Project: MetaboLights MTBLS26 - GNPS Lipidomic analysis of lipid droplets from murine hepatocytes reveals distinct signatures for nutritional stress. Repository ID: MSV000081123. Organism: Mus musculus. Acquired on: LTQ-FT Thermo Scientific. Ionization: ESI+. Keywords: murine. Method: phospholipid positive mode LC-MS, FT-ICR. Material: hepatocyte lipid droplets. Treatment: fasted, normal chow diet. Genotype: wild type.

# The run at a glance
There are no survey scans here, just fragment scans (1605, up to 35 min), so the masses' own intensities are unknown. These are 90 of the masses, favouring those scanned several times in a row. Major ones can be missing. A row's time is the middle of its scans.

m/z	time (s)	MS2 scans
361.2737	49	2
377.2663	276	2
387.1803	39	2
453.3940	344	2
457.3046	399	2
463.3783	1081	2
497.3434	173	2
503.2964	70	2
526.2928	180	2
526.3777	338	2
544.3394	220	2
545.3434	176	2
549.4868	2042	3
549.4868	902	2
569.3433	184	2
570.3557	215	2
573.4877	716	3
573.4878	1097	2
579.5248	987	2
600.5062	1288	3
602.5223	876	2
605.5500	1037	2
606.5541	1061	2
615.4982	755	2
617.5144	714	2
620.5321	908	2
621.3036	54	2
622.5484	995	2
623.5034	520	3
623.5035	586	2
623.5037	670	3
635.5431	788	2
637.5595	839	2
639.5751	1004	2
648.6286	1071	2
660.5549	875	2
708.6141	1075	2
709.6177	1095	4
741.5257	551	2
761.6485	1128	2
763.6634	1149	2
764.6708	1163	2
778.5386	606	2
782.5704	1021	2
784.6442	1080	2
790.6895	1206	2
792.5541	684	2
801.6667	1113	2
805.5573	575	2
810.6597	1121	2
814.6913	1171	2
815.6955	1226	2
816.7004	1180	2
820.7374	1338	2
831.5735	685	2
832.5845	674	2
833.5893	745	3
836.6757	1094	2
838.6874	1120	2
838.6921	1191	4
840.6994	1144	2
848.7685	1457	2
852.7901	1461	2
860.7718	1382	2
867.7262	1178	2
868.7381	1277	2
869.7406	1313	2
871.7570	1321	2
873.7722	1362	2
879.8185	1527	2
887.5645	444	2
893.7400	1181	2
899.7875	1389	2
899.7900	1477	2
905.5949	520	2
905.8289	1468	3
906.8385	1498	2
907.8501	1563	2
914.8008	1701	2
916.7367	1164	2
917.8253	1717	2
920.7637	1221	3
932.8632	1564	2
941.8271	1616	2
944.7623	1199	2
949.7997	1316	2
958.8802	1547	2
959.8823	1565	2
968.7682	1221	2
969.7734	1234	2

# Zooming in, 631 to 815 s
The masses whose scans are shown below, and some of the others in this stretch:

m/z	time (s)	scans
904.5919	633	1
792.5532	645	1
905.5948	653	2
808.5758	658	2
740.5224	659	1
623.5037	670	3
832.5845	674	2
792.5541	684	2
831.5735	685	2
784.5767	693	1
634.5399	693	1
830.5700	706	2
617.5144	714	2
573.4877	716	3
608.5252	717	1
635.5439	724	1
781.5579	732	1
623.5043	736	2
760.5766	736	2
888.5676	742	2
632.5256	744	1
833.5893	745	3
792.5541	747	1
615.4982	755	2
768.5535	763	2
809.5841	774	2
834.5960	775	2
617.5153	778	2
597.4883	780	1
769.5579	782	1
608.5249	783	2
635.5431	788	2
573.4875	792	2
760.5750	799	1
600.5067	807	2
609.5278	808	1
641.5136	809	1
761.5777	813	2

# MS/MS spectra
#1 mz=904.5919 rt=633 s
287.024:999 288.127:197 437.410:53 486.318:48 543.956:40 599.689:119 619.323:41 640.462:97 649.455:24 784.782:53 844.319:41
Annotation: Ion formula probably C47H87NO13P+.

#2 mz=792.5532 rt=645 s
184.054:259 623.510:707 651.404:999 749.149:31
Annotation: Ion formula probably C45H79NO8P+. This scan alone may not settle the call. Estimated probability 0.71.
Fragment ions:
  651.404 C36H60O8P+

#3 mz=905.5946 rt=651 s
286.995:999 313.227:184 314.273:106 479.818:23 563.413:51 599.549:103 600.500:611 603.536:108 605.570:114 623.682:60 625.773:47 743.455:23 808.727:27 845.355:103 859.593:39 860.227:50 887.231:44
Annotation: Ion formula probably C47H87NO13P+. What was isolated is the M+1 isotope of that ion. Estimated probability 0.57.

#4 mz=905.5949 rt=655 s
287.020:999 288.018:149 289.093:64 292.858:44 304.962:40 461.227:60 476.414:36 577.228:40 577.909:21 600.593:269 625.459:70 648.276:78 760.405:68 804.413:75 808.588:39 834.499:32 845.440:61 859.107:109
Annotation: Ion formula probably C47H87NO13P+. What was isolated is the M+1 isotope of that ion. Estimated probability 0.58.

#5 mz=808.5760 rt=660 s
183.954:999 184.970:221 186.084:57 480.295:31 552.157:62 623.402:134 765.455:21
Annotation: Ion formula probably C46H81NO8P+. What was isolated is the M+2 isotope of that ion. Estimated probability 0.55.

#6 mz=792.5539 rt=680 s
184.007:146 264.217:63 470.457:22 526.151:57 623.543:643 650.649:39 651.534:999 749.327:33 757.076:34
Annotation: Ion formula probably C45H79NO8P+. Estimated probability 0.83.
Fragment ions:
  264.217 C13H30NO4+
  651.534 C43H71O4+

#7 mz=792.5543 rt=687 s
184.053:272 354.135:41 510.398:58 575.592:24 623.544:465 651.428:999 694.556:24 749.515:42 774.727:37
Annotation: Ion formula probably C45H79NO8P+. This scan alone may not settle the call. Estimated probability 0.81.
Fragment ions:
  623.544 C42H71O3+
  749.515 C43H74O8P+ loss of C2H5N

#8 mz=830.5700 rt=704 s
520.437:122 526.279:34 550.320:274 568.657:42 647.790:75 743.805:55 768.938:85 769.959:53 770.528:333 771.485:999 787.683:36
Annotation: Ion formula probably C48H81NO8P+. This scan alone may not settle the call.

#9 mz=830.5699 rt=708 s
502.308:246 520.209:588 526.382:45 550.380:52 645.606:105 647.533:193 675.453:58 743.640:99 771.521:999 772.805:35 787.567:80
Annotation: A weak lead: PC 40:8, C48H81NO8P, [M]+. This scan alone may not settle the call. Estimated probability 0.68.
Fragment ions:
  502.308 C29H45NO4P+
  520.209 C26H35NO8P+
  787.567 C47H80O7P+ loss of HNCO

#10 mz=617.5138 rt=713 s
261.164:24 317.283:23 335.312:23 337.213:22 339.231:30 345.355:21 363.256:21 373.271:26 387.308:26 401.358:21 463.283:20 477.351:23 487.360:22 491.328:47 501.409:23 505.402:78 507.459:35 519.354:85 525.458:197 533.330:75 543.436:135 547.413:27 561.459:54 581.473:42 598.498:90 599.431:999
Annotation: Ion formula probably C39H69O5+. Some main peaks are unassigned, so the spectrum may be mixed.

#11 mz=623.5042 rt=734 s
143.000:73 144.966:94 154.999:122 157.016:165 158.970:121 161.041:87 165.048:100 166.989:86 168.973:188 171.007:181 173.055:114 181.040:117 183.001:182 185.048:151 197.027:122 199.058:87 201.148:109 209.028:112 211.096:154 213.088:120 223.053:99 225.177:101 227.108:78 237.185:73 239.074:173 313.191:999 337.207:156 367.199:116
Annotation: Ion formula probably C41H67O4+. This scan alone may not settle the call. Some main peaks are unassigned, so the spectrum may be mixed.

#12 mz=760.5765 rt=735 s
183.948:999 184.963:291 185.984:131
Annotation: Ion formula probably C42H81NO8P+. What was isolated is the M+2 isotope of that ion.

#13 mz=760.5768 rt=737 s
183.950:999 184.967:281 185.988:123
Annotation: Ion formula probably C42H81NO8P+. What was isolated is the M+2 isotope of that ion.

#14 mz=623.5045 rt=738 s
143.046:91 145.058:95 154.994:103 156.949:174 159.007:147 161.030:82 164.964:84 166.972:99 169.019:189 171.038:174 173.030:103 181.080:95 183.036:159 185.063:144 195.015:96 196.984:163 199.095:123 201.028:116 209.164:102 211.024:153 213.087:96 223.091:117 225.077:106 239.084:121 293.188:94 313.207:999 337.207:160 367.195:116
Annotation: Ion formula probably C41H67O4+. This scan alone may not settle the call. Some main peaks are unassigned, so the spectrum may be mixed.

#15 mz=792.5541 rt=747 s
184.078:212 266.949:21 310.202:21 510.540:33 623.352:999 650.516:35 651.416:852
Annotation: Ion formula probably C45H79NO8P+.

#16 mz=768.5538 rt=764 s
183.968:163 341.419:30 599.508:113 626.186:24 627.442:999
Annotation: Ion formula probably C43H79NO8P+. Another ion of the same compound would help confirm this. Estimated probability 0.52.
Fragment ions:
  599.508 C39H67O4+
  627.442 C35H64O7P+

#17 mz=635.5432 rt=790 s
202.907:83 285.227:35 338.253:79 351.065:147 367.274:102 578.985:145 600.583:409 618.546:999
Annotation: Likely inorganic or metal-containing ion. Estimated probability 0.65.

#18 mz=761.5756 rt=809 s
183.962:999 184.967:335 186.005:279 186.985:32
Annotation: Ion formula probably C41H82N2O8P+. This scan alone may not settle the call. Some main peaks are unassigned, so the spectrum may be mixed.

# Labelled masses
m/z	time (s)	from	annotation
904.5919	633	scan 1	tentatively C47H87NO13P+
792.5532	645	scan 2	tentatively C45H79NO8P+
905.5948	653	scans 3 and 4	perhaps an isotope peak of C47H87NO13P+
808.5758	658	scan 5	perhaps an isotope peak of C46H81NO8P+
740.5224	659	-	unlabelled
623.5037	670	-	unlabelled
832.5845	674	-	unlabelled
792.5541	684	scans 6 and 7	tentatively C45H79NO8P+
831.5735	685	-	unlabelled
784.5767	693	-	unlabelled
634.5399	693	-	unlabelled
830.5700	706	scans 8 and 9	tentatively PC 40:8, C48H81NO8P [M]+
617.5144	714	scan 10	tentatively C39H69O5+ (the spectrum may be mixed)
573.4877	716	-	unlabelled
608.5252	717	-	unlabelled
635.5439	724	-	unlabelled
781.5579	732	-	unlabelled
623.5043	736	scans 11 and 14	tentatively C41H67O4+ (the spectrum may be mixed)
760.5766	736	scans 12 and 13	perhaps an isotope peak of C42H81NO8P+
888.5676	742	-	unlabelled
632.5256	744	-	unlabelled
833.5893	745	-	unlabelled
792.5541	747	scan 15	tentatively C45H79NO8P+
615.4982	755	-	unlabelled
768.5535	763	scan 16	tentatively C43H79NO8P+
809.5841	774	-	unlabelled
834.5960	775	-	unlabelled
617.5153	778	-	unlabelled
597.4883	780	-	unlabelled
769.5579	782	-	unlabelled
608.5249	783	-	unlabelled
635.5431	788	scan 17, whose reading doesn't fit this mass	unlabelled
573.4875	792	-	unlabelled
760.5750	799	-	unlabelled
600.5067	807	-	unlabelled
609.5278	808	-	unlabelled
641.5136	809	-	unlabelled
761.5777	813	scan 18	tentatively C41H82N2O8P+ (the spectrum may be mixed)